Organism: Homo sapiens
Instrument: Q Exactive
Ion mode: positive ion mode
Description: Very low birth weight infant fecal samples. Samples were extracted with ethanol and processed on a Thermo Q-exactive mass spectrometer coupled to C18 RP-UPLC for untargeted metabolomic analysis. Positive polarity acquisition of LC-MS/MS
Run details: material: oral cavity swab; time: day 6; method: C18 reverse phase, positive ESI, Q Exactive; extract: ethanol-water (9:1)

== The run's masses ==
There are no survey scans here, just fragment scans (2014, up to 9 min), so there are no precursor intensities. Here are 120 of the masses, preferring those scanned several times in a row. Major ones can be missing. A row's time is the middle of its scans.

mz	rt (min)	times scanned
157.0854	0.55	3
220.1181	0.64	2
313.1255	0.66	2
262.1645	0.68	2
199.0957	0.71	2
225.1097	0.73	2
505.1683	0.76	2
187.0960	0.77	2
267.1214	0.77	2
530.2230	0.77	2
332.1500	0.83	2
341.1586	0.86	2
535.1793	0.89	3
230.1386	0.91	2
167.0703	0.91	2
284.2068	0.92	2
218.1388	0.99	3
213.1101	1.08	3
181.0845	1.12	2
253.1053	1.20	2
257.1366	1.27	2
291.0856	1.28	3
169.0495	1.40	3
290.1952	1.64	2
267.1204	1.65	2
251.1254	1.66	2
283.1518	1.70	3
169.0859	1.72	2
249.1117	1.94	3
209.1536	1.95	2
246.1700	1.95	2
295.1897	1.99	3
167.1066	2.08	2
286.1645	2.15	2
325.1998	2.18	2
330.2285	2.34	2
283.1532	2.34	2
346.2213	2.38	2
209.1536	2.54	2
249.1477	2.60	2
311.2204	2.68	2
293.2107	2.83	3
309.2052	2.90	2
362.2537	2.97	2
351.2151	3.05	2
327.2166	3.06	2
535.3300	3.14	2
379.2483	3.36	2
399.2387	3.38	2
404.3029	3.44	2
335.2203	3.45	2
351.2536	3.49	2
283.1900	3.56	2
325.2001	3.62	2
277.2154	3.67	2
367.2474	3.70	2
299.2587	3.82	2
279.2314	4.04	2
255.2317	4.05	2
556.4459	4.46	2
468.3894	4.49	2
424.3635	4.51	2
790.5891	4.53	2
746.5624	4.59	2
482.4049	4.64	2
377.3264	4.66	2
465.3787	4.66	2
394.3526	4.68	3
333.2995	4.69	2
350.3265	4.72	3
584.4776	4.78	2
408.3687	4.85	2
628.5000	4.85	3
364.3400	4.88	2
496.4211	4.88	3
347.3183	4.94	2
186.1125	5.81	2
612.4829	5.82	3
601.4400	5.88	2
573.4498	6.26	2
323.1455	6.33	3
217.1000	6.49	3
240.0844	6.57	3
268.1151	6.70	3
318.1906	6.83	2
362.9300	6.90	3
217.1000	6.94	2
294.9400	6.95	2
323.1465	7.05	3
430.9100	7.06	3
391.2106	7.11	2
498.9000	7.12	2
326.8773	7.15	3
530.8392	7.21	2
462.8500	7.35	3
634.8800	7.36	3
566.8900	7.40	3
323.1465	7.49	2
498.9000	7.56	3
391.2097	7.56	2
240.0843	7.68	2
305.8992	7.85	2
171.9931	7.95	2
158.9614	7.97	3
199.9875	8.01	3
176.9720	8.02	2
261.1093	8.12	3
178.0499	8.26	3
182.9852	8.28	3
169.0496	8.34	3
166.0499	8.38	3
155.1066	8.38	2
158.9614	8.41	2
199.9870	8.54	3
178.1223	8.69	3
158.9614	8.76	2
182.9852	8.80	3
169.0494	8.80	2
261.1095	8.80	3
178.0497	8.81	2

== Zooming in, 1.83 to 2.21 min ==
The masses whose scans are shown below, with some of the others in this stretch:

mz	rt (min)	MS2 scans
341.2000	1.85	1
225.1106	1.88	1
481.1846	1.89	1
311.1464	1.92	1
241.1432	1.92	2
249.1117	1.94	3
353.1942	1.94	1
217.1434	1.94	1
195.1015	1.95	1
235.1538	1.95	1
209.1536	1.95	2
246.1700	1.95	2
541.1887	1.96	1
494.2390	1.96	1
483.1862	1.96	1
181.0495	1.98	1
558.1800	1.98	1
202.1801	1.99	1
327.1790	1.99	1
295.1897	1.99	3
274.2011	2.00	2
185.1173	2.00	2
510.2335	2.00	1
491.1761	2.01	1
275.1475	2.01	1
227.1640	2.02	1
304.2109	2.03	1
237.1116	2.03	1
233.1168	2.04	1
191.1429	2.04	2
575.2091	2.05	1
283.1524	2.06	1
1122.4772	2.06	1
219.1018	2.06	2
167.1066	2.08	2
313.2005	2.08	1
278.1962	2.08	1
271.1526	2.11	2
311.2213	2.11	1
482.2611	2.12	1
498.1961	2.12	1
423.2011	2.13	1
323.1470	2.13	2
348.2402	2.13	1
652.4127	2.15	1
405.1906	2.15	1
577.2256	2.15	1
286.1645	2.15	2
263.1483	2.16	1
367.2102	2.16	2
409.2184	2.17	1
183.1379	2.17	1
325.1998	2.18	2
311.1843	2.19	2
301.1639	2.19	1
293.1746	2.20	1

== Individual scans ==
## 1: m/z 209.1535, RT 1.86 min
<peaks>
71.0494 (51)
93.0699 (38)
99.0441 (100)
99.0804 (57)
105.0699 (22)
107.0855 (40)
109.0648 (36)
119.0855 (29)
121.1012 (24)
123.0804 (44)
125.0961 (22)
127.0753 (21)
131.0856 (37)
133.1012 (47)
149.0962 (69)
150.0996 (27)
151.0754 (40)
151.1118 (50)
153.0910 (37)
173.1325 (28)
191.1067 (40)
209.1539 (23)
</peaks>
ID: Likely formula C13H20O2 ([M+H]+, ion C13H21O2+). Estimated probability 0.79.
Peak assignments: 71.0494 C4H7O+ (C9H14O lost); 93.0699 C7H9+ (C6H12O2 lost); 99.0441 C5H7O2+ (C8H14 lost); 99.0804 C6H11O+ (C7H10O lost); 105.0699 C8H9+ (C5H12O2 lost); 107.0855 C8H11+ (C5H10O2 lost); 109.0648 C7H9O+ (C6H12O lost); 119.0855 C9H11+ (C4H10O2 lost); 127.0753 C7H11O2+ (C6H10 lost); 131.0856 C10H11+; 151.0754 C9H11O2+ (C4H10 lost); 151.1118 C10H15O+ (C3H6O lost); 153.0910 C9H13O2+ (C4H8 lost); 173.1325 C13H17+ (2 H2O lost); 209.1539 precursor

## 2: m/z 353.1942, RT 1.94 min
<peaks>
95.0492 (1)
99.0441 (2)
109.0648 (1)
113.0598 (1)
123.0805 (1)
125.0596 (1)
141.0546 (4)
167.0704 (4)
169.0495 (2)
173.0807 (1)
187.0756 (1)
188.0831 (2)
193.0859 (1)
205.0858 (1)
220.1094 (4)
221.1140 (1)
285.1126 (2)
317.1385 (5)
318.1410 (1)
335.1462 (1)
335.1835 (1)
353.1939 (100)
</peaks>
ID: Ion formula probably C17H30NaO6+. This scan alone may not settle the call. Estimated probability 0.81.
Peak assignments: 95.0492 C6H7O+; 99.0441 C5H7O2+; 109.0648 C7H9O+; 113.0598 C6H9O2+; 125.0596 C7H9O2+; 141.0546 C7H9O3+; 167.0704 C9H11O3+; 169.0495 C8H9O4+; 173.0807 C8H13O4+ (C9H17NaO2 lost); 187.0756 C12H11O2+; 188.0831 C12H12O2+•; 193.0859 C11H13O3+; 335.1835 C17H28NaO5+ (H2O lost); 353.1939 precursor

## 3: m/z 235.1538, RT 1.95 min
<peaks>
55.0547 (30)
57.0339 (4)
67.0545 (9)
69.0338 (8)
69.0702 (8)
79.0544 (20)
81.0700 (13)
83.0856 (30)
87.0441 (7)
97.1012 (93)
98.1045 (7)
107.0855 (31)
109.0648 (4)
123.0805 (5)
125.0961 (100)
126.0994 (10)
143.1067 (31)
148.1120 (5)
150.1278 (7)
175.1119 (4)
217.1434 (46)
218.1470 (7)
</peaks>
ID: Tentatively the lipid MG 8:0;O (C11H22O5, [M+H]+). Estimated probability 0.76.
Peak assignments: 55.0547 C4H7+ (C7H16O5 lost); 67.0545 C5H7+; 69.0338 C4H5O+; 69.0702 C5H9+ (C6H14O5 lost); 79.0544 C6H7+; 81.0700 C6H9+; 83.0856 C6H11+ (C5H12O5 lost); 87.0441 C4H7O2+ (C7H16O3 lost); 97.1012 C7H13+ (C4H10O5 lost); 107.0855 C8H11+; 143.1067 C8H15O2+ (C3H8O3 lost); 217.1434 C11H21O4+ (H2O lost)

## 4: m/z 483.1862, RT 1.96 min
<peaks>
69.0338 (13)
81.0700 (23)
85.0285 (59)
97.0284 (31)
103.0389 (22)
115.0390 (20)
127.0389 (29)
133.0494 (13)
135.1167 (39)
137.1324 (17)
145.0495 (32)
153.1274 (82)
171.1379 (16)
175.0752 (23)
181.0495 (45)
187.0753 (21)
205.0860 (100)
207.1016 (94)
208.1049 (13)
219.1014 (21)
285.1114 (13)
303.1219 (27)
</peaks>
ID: Neutral losses: C6H12O6 to 303.1219. Small ions: 137.1324 C10H17+, 135.1167 C10H15+, 115.0390 C5H7O3+, 103.0389 C4H7O3+, 85.0285 C4H5O2+, 81.0700 C6H9+. Tentative formulas, best first: C23H31O11+ 0.36. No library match.

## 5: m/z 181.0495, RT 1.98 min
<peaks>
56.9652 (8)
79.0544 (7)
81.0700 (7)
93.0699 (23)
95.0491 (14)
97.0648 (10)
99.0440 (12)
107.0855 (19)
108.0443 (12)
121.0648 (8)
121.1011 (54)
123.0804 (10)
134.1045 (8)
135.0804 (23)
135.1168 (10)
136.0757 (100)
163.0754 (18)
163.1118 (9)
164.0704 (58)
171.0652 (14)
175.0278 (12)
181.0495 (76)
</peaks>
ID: Ion formula C9H9O4+; adduct and structure open. Some main peaks are unassigned, so the spectrum may be mixed.

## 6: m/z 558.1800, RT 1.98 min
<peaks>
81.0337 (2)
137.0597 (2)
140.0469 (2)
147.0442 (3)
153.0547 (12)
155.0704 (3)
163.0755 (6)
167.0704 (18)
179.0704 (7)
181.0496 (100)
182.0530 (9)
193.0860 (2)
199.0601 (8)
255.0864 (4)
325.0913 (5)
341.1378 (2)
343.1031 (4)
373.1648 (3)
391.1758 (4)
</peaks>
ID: Tentative formulas, best first: C24H32NO14+ 0.50. If right, neutral C24H28O14, [M+NH4]+. Under C24H32NO14+: peaks explained: 325.0913 C15H17O8+, 255.0864 C12H15O6+, 199.0601 C9H11O5+, 181.0496 C9H9O4+, 179.0704 C10H11O3+, 167.0704 C9H11O3+, 163.0755 C10H11O2+, 153.0547 C8H9O3+. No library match.

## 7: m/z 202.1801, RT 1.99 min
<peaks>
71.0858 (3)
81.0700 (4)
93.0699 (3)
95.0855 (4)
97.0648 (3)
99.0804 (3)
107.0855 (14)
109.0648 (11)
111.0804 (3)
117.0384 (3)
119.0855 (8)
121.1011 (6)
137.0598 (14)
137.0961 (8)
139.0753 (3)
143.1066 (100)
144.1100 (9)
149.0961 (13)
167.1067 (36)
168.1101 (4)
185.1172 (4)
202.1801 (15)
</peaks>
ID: Tentatively Hexanoylcholine, CCCCCC(=O)OCC[N+](C)(C)C (C11H24NO2, [M]+). Estimated probability 0.70. Class: Organonitrogen compounds.
Possible structures for C11H24NO2 [M]+ (probability): Hexanoylcholine, CCCCCC(=O)OCC[N+](C)(C)C, p=0.70; something else, p=0.30
Peak assignments: 81.0700 C6H9+; 107.0855 C8H11+; 109.0648 C7H9O+; 143.1066 C8H15O2+ (C3H9N lost); 202.1801 precursor

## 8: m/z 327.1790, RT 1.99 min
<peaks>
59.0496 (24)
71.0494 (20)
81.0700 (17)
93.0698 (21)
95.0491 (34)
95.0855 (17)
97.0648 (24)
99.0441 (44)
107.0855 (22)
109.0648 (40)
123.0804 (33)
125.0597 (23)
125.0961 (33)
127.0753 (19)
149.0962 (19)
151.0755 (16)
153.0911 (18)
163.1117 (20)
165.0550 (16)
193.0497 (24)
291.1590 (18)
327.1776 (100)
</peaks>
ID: Ion formula probably C17H27O6+. Another ion of the same compound would help confirm this. Estimated probability 0.79.
Peak assignments: 59.0496 C3H7O+; 71.0494 C4H7O+; 81.0700 C6H9+; 93.0698 C7H9+; 95.0491 C6H7O+; 95.0855 C7H11+; 97.0648 C6H9O+; 99.0441 C5H7O2+; 107.0855 C8H11+; 109.0648 C7H9O+; 125.0597 C7H9O2+; 127.0753 C7H11O2+; 151.0755 C9H11O2+ (C8H16O4 lost); 153.0911 C9H13O2+ (C8H14O4 lost); 163.1117 C11H15O+ (C6H12O5 lost); 165.0550 C9H9O3+ (C8H18O3 lost); 291.1590 C17H23O4+ (2 H2O lost); 327.1776 precursor

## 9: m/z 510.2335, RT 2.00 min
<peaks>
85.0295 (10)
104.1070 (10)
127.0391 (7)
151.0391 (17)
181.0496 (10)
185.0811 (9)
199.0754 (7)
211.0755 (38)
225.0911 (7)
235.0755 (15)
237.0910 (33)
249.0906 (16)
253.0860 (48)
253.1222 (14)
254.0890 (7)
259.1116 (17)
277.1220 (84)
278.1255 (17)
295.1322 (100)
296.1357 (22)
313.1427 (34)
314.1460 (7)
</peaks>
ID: Likely formula C25H32O10 ([M+NH4]+, ion C25H36NO10+). Estimated probability 1.00.
Peak assignments: 85.0295 C4H5O2+; 127.0391 C6H7O3+; 151.0391 C8H7O3+; 181.0496 C9H9O4+; 185.0811 C9H13O4+; 199.0754 C13H11O2+; 211.0755 C14H11O2+; 225.0911 C15H13O2+; 235.0755 C16H11O2+; 237.0910 C16H13O2+; 249.0906 C17H13O2+; 253.0860 C16H13O3+; 253.1222 C17H17O2+; 259.1116 C19H15O+; 277.1220 C19H17O2+; 313.1427 C19H21O4+ (C6H15NO6 lost)

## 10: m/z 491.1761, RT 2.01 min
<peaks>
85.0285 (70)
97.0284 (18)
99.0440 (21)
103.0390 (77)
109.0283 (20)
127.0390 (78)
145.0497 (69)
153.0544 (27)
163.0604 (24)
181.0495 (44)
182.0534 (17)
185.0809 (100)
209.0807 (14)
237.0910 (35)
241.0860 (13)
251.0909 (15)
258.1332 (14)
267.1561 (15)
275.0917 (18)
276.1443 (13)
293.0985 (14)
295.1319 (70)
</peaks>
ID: Likely formula C21H30O13 ([M+H]+, ion C21H31O13+). Estimated probability 0.97. Class: Saccharolipids.
Possible structures for C21H30O13 [M+H]+ (probability): COc1cc(OC2OC(COC(=O)CC(C)(O)CC(=O)O)C(O)C(O)C2O)cc(OC)c1OC (in silico), p=0.21; something else, p=0.79
Peak assignments: 85.0285 C4H5O2+; 97.0284 C5H5O2+; 99.0440 C5H7O2+; 103.0390 C4H7O3+; 109.0283 C6H5O2+; 127.0390 C6H7O3+; 145.0497 C6H9O4+; 153.0544 C8H9O3+; 163.0604 C6H11O5+; 181.0495 C9H9O4+; 185.0809 C9H13O4+; 209.0807 C11H13O4+; 237.0910 C16H13O2+; 241.0860 C15H13O3+; 251.0909 C13H15O5+; 295.1319 C19H19O3+

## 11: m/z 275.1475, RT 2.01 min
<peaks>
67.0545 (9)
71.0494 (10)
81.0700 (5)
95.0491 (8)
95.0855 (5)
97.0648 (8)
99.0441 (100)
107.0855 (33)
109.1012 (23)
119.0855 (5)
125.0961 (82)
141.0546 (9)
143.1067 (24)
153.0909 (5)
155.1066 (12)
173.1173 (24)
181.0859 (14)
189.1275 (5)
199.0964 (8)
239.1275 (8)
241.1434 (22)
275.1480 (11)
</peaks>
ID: Likely formula C13H22O6 ([M+H]+, ion C13H23O6+). Estimated probability 0.76.
Peak assignments: 67.0545 C5H7+; 71.0494 C4H7O+; 81.0700 C6H9+ (C7H14O6 lost); 95.0491 C6H7O+ (C7H16O5 lost); 95.0855 C7H11+ (C6H12O6 lost); 97.0648 C6H9O+ (C7H14O5 lost); 99.0441 C5H7O2+ (C8H16O4 lost); 107.0855 C8H11+ (C5H12O6 lost); 109.1012 C8H13+ (C5H10O6 lost); 119.0855 C9H11+; 141.0546 C7H9O3+ (C6H14O3 lost); 143.1067 C8H15O2+ (C5H8O4 lost); 153.0909 C9H13O2+ (C4H10O4 lost); 155.1066 C9H15O2+ (C4H8O4 lost); 173.1173 C9H17O3+ (C4H6O3 lost); 181.0859 C10H13O3+; 199.0964 C10H15O4+ (C3H8O2 lost); 239.1275 C13H19O4+ (2 H2O lost); 275.1480 precursor

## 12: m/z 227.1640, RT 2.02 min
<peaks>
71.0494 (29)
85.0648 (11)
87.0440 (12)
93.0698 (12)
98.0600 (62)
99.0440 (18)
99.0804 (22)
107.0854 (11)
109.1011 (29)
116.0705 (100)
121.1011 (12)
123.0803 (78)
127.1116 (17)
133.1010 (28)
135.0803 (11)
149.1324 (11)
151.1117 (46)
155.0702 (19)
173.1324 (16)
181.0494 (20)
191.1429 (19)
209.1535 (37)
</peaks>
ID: Likely formula C13H22O3 ([M+H]+, ion C13H23O3+). Estimated probability 0.91.
Peak assignments: 71.0494 C4H7O+ (C9H16O2 lost); 85.0648 C5H9O+ (C8H14O2 lost); 87.0440 C4H7O2+ (C9H16O lost); 93.0698 C7H9+ (C6H14O3 lost); 99.0440 C5H7O2+ (C8H16O lost); 99.0804 C6H11O+ (C7H12O2 lost); 107.0854 C8H11+ (C5H12O3 lost); 109.1011 C8H13+ (C5H10O3 lost); 127.1116 C8H15O+ (C5H8O2 lost); 149.1324 C11H17+ (C2H6O3 lost); 151.1117 C10H15O+ (C3H8O2 lost); 155.0702 C8H11O3+ (C5H12 lost); 173.1324 C13H17+ (3 H2O lost); 191.1429 C13H19O+ (2 H2O lost); 209.1535 C13H21O2+ (H2O lost)

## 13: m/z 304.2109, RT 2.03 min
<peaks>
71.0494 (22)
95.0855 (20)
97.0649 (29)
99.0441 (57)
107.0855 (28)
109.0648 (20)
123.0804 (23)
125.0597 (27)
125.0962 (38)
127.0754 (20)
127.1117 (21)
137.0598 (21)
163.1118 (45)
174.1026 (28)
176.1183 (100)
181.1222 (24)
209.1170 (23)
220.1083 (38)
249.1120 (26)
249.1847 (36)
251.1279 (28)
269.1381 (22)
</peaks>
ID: Likely formula C15H26O5 ([M+NH4]+, ion C15H30NO5+). Another ion of the same compound would help confirm this. Estimated probability 0.73.
Peak assignments: 71.0494 C4H7O+; 95.0855 C7H11+; 97.0649 C6H9O+; 99.0441 C5H7O2+; 107.0855 C8H11+; 109.0648 C7H9O+; 125.0597 C7H9O2+; 127.0754 C7H11O2+ (C8H19NO3 lost); 127.1117 C8H15O+ (C7H15NO4 lost); 137.0598 C8H9O2+; 163.1118 C11H15O+; 209.1170 C12H17O3+

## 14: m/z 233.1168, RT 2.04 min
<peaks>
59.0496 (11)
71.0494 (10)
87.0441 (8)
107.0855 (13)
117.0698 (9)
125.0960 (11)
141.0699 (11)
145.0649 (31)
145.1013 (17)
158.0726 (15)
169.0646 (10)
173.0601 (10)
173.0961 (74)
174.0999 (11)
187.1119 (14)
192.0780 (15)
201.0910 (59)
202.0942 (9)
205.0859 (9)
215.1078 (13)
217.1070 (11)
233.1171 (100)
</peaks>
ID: Ion formula C14H17O3+; adduct and structure open. Estimated probability 1.00.
Peak assignments: 59.0496 C3H7O+ (C11H10O2 lost); 71.0494 C4H7O+ (C10H10O2 lost); 87.0441 C4H7O2+ (C10H10O lost); 107.0855 C8H11+ (C6H6O3 lost); 117.0698 C9H9+ (C5H8O3 lost); 141.0699 C11H9+ (C3H8O3 lost); 145.0649 C10H9O+ (C4H8O2 lost); 145.1013 C11H13+ (C3H4O3 lost); 158.0726 C11H10O+•; 169.0646 C12H9O+; 173.0601 C11H9O2+ (C3H8O lost); 173.0961 C12H13O+ (C2H4O2 lost); 187.1119 C13H15O+ (CH2O2 lost); 192.0780 C11H12O3+•; 201.0910 C13H13O2+ (CH4O lost); 205.0859 C12H13O3+ (C2H4 lost); 215.1078 C14H15O2+ (H2O lost); 233.1171 precursor

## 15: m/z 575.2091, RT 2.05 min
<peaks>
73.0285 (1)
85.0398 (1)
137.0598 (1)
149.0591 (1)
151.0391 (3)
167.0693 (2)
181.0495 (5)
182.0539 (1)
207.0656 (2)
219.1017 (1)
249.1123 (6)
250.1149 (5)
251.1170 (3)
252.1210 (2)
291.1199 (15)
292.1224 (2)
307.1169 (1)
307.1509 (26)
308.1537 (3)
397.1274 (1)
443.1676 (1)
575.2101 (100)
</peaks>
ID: Tentatively Lyoniside, COc1cc(C2c3c(cc(OC)c(O)c3OC)CC(CO)C2COC2OCC(O)C(O)C2O)cc(OC)c1O or a related isomer (C27H36O12, [M+Na]+). Estimated probability 0.59.
Possible structures for C27H36O12 [M+Na]+ (probability): Lyoniside, COc1cc(C2c3c(cc(OC)c(O)c3OC)CC(CO)C2COC2OCC(O)C(O)C2O)cc(OC)c1O, p=0.19; COc1cc(C2c3c(cc(OC)c(OC4OCC(O)C(O)C4O)c3OC)CC(CO)C2CO)cc(OC)c1O, p=0.05; something else, p=0.76
Peak assignments: 151.0391 C8H7O3+; 167.0693 C9H11O3+; 181.0495 C9H9O4+; 207.0656 C11H11O4+; 249.1123 C14H17O4+; 291.1199 C14H20NaO5+; 307.1509 C15H24NaO5+; 443.1676 C22H28NaO8+ (C5H8O4 lost); 575.2101 precursor

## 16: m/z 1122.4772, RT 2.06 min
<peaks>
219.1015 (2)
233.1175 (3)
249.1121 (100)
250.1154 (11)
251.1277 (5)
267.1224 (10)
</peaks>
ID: Tentatively Lyoniside, COc1cc(C2c3c(cc(OC)c(O)c3OC)CC(CO)C2COC2OCC(O)C(O)C2O)cc(OC)c1O or a related isomer (C27H36O12, [2M+NH4]+). Another ion of the same compound would help confirm this. Estimated probability 0.55.
Peak assignments: 249.1121 C14H17O4+; 251.1277 C14H19O4+; 267.1224 C14H19O5+

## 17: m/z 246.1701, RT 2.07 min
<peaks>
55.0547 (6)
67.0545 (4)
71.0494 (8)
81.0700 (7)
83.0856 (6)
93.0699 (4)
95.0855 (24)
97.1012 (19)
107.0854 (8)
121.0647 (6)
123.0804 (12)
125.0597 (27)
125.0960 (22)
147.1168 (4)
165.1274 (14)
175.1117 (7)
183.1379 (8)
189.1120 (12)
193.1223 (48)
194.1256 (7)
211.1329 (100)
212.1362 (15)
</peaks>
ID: Likely formula C12H20O4 ([M+NH4]+, ion C12H24NO4+). Estimated probability 0.99.
Peak assignments: 55.0547 C4H7+ (C8H17NO4 lost); 67.0545 C5H7+ (C7H17NO4 lost); 71.0494 C4H7O+ (C8H17NO3 lost); 81.0700 C6H9+ (C6H15NO4 lost); 83.0856 C6H11+ (C6H13NO4 lost); 93.0699 C7H9+; 95.0855 C7H11+ (C5H13NO4 lost); 97.1012 C7H13+ (C5H11NO4 lost); 107.0854 C8H11+; 121.0647 C8H9O+; 125.0597 C7H9O2+; 147.1168 C11H15+; 165.1274 C11H17O+; 175.1117 C12H15O+; 183.1379 C11H19O2+ (CH5NO2 lost); 189.1120 C9H17O4+ (C3H7N lost); 193.1223 C12H17O2+ (2 H2O + NH3 lost); 211.1329 C12H19O3+ (H2O + NH3 lost)

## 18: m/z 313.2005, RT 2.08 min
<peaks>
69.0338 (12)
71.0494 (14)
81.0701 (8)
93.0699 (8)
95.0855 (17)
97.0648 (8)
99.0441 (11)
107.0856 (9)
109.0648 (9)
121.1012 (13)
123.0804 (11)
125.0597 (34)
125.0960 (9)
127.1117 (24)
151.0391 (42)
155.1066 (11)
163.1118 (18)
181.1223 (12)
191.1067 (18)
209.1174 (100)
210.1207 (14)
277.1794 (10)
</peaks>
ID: Likely formula C17H28O5 ([M+H]+, ion C17H29O5+). This scan alone may not settle the call. Estimated probability 0.85.
Possible structures for C17H28O5 [M+H]+ (probability): CCC1OC(=O)C(C)C(O)C(C)CC(C)C(=O)C=C(C)C1O, p=0.06; Methynolide, CCC1OC(=O)C(C)C(O)C(C)CC(C)C(=O)C=CC1(C)O, p=0.04; something else, p=0.90
Peak assignments: 69.0338 C4H5O+; 71.0494 C4H7O+; 81.0701 C6H9+; 93.0699 C7H9+; 95.0855 C7H11+; 97.0648 C6H9O+; 99.0441 C5H7O2+; 107.0856 C8H11+; 109.0648 C7H9O+; 125.0597 C7H9O2+ (C10H20O3 lost); 127.1117 C8H15O+ (C9H14O4 lost); 151.0391 C8H7O3+; 155.1066 C9H15O2+ (C8H14O3 lost); 163.1118 C11H15O+ (C6H14O4 lost); 181.1223 C11H17O2+ (C6H12O3 lost); 209.1174 C12H17O3+ (C5H12O2 lost); 277.1794 C17H25O3+ (2 H2O lost)

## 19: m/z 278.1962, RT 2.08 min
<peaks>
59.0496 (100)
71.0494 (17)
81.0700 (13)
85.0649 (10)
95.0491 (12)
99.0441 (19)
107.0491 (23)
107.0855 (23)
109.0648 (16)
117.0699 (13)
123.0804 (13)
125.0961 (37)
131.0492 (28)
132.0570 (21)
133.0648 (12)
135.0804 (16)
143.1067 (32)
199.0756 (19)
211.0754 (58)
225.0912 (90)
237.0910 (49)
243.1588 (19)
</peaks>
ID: Likely formula C13H24O5 ([M+NH4]+, ion C13H28NO5+). This scan alone may not settle the call. Estimated probability 0.91.
Peak assignments: 59.0496 C3H7O+; 71.0494 C4H7O+; 81.0700 C6H9+; 85.0649 C5H9O+ (C8H19NO4 lost); 95.0491 C6H7O+; 99.0441 C5H7O2+; 107.0491 C7H7O+; 107.0855 C8H11+; 109.0648 C7H9O+; 117.0699 C9H9+; 131.0492 C9H7O+; 132.0570 C9H8O+•; 133.0648 C9H9O+; 143.1067 C8H15O2+ (C5H13NO3 lost); 243.1588 C13H23O4+ (H2O + NH3 lost)

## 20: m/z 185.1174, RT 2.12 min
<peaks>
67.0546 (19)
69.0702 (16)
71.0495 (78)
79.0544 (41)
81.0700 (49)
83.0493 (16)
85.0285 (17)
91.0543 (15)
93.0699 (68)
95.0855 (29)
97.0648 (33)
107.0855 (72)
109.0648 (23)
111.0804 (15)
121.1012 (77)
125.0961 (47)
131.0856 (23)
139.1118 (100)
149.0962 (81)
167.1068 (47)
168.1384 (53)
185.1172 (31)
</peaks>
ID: Level 3: related to the [M+H-H2O]+ ion of 3-hydroxy-4-decenoic acid, CCCCCC=CC(O)CC(=O)O, with +O (+15.9949 Da). Ion formula C10H17O3+. The link is tentative.
Peak assignments: 67.0546 C5H7+ (C5H10O3 lost); 69.0702 C5H9+ (C5H8O3 lost); 71.0495 C4H7O+ (C6H10O2 lost); 79.0544 C6H7+ (C4H10O3 lost); 81.0700 C6H9+ (C4H8O3 lost); 83.0493 C5H7O+ (C5H10O2 lost); 85.0285 C4H5O2+ (C6H12O lost); 91.0543 C7H7+; 93.0699 C7H9+ (C3H8O3 lost); 95.0855 C7H11+ (C3H6O3 lost); 97.0648 C6H9O+ (C4H8O2 lost); 107.0855 C8H11+ (C2H6O3 lost); 109.0648 C7H9O+ (C3H8O2 lost); 111.0804 C7H11O+ (C3H6O2 lost); 131.0856 C10H11+ (3 H2O lost); 139.1118 C9H15O+ (CH2O2 lost); 167.1068 C10H15O2+ (H2O lost); 185.1172 precursor

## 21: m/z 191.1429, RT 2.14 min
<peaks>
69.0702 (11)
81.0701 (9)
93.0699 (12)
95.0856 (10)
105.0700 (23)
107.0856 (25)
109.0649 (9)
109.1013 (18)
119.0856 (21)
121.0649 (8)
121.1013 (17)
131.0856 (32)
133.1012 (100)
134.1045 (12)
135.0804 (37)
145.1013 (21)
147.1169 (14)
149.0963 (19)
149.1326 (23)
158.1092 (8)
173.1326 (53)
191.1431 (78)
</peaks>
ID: Ion formula C13H19O+; adduct and structure open. Estimated probability 1.00.
Peak assignments: 69.0702 C5H9+ (C8H10O lost); 81.0701 C6H9+ (C7H10O lost); 93.0699 C7H9+ (C6H10O lost); 95.0856 C7H11+ (C6H8O lost); 105.0700 C8H9+ (C5H10O lost); 107.0856 C8H11+ (C5H8O lost); 109.0649 C7H9O+ (C6H10 lost); 109.1013 C8H13+ (C5H6O lost); 119.0856 C9H11+ (C4H8O lost); 121.0649 C8H9O+ (C5H10 lost); 131.0856 C10H11+ (C3H8O lost); 145.1013 C11H13+ (C2H6O lost); 147.1169 C11H15+ (C2H4O lost); 149.1326 C11H17+ (C2H2O lost); 173.1326 C13H17+ (H2O lost); 191.1431 precursor

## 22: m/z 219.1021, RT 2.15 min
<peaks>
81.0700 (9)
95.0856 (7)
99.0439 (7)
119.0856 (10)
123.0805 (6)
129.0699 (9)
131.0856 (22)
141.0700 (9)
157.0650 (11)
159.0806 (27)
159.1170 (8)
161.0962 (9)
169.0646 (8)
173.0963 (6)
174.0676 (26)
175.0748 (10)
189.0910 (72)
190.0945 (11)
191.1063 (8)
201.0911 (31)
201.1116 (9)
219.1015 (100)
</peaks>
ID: Ion formula C13H15O3+; adduct and structure open. Estimated probability 1.00.
Peak assignments: 81.0700 C6H9+ (C7H6O3 lost); 95.0856 C7H11+ (C6H4O3 lost); 99.0439 C5H7O2+ (C8H8O lost); 119.0856 C9H11+ (C4H4O3 lost); 129.0699 C10H9+ (C3H6O3 lost); 131.0856 C10H11+ (C3H4O3 lost); 141.0700 C11H9+ (C2H6O3 lost); 157.0650 C11H9O+ (C2H6O2 lost); 159.0806 C11H11O+ (C2H4O2 lost); 161.0962 C11H13O+ (C2H2O2 lost); 169.0646 C12H9O+; 173.0963 C12H13O+ (CH2O2 lost); 174.0676 C11H10O2+•; 175.0748 C11H11O2+ (C2H4O lost); 189.0910 C12H13O2+ (CH2O lost); 191.1063 C12H15O2+ (CO lost); 201.0911 C13H13O2+ (H2O lost); 219.1015 precursor

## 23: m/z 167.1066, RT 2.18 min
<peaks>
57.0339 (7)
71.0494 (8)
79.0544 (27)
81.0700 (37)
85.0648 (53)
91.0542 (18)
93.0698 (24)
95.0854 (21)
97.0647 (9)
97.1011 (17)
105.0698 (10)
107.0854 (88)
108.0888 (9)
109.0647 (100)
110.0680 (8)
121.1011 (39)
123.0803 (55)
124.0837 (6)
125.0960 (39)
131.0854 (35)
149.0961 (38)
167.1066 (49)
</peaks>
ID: Ion formula C10H15O2+; adduct and structure open. Estimated probability 1.00.
Peak assignments: 57.0339 C3H5O+ (C7H10O lost); 71.0494 C4H7O+ (C6H8O lost); 79.0544 C6H7+ (C4H8O2 lost); 81.0700 C6H9+ (C4H6O2 lost); 85.0648 C5H9O+ (C5H6O lost); 91.0542 C7H7+ (C3H8O2 lost); 93.0698 C7H9+ (C3H6O2 lost); 95.0854 C7H11+ (C3H4O2 lost); 97.0647 C6H9O+ (C4H6O lost); 97.1011 C7H13+ (C3H2O2 lost); 105.0698 C8H9+ (C2H6O2 lost); 107.0854 C8H11+ (C2H4O2 lost); 109.0647 C7H9O+ (C3H6O lost); 131.0854 C10H11+ (2 H2O lost); 167.1066 precursor

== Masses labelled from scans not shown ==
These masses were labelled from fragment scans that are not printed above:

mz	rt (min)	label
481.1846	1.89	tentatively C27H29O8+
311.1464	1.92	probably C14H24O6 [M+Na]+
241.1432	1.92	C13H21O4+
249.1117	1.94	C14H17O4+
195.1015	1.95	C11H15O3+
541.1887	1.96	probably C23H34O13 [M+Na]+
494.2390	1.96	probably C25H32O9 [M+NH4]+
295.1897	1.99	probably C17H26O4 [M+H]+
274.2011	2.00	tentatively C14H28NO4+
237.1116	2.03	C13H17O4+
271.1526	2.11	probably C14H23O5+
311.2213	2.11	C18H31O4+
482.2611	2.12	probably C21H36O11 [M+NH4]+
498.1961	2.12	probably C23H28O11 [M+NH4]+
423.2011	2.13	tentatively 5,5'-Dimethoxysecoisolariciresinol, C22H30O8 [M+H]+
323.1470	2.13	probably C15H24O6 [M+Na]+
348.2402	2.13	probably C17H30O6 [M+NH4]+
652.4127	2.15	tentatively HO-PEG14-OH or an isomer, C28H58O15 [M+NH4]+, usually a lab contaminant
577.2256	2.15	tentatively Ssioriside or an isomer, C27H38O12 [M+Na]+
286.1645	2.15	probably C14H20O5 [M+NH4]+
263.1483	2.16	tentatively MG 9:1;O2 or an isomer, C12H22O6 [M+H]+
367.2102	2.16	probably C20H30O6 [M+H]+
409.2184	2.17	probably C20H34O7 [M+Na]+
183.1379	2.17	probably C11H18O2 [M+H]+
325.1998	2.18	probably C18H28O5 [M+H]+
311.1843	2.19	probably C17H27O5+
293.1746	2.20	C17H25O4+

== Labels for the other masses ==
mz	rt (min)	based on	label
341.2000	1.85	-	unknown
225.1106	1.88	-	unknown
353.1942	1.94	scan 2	tentatively C17H30NaO6+
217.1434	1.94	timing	probably [M+H-H2O]+ of the molecule that gives 235.1538 (tentatively MG 8:0;O)
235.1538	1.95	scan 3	tentatively MG 8:0;O, C11H22O5 [M+H]+
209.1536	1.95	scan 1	probably C13H20O2 [M+H]+
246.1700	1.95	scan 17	probably C12H20O4 [M+NH4]+
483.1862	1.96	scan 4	unknown
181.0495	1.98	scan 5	probably C9H9O4+ (the spectrum may be mixed)
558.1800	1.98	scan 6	unknown
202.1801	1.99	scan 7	tentatively Hexanoylcholine, C11H24NO2 [M]+
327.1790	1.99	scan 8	tentatively C17H27O6+
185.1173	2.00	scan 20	C10H17O3+
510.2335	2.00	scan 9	probably C25H32O10 [M+NH4]+
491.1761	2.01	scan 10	probably C21H30O13 [M+H]+
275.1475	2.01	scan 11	probably C13H22O6 [M+H]+
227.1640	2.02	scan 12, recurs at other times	probably C13H22O3 [M+H]+ (perhaps background, or a peak's tail)
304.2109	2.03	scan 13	probably C15H26O5 [M+NH4]+
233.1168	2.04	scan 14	C14H17O3+
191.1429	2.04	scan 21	C13H19O+
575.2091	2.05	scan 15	tentatively Lyoniside or an isomer, C27H36O12 [M+Na]+
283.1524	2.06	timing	probably [M+Na]+ of the molecule that gives 278.1962 (C13H24O5)
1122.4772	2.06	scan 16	tentatively Lyoniside or an isomer, C27H36O12 [2M+NH4]+
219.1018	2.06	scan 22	C13H15O3+
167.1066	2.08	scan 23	C10H15O2+
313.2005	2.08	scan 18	probably C17H28O5 [M+H]+
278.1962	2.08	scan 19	probably C13H24O5 [M+NH4]+
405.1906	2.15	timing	probably [M+H-H2O]+ of the molecule that gives 423.2011 (tentatively 5,5'-Dimethoxysecoisolariciresinol)
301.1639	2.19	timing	probably [M+H]+ of the molecule that gives 323.1470 (C15H24O6)

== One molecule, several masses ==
- At 1.95 min, 2 masses probably come from one molecule, tentatively MG 8:0;O (C11H22O5): 235.1538 [M+H]+ and 217.1434 [M+H-H2O]+.
- At 2.08 min, 2 masses probably come from one molecule, C13H24O5: 278.1962 [M+NH4]+ and 283.1524 [M+Na]+.
- At 2.13 min, 2 masses probably come from one molecule, tentatively 5,5'-Dimethoxysecoisolariciresinol (C22H30O8): 423.2011 [M+H]+ and 405.1906 [M+H-H2O]+.
- At 2.13 min, 2 masses probably come from one molecule, C15H24O6: 323.1470 [M+Na]+ and 301.1639 [M+H]+.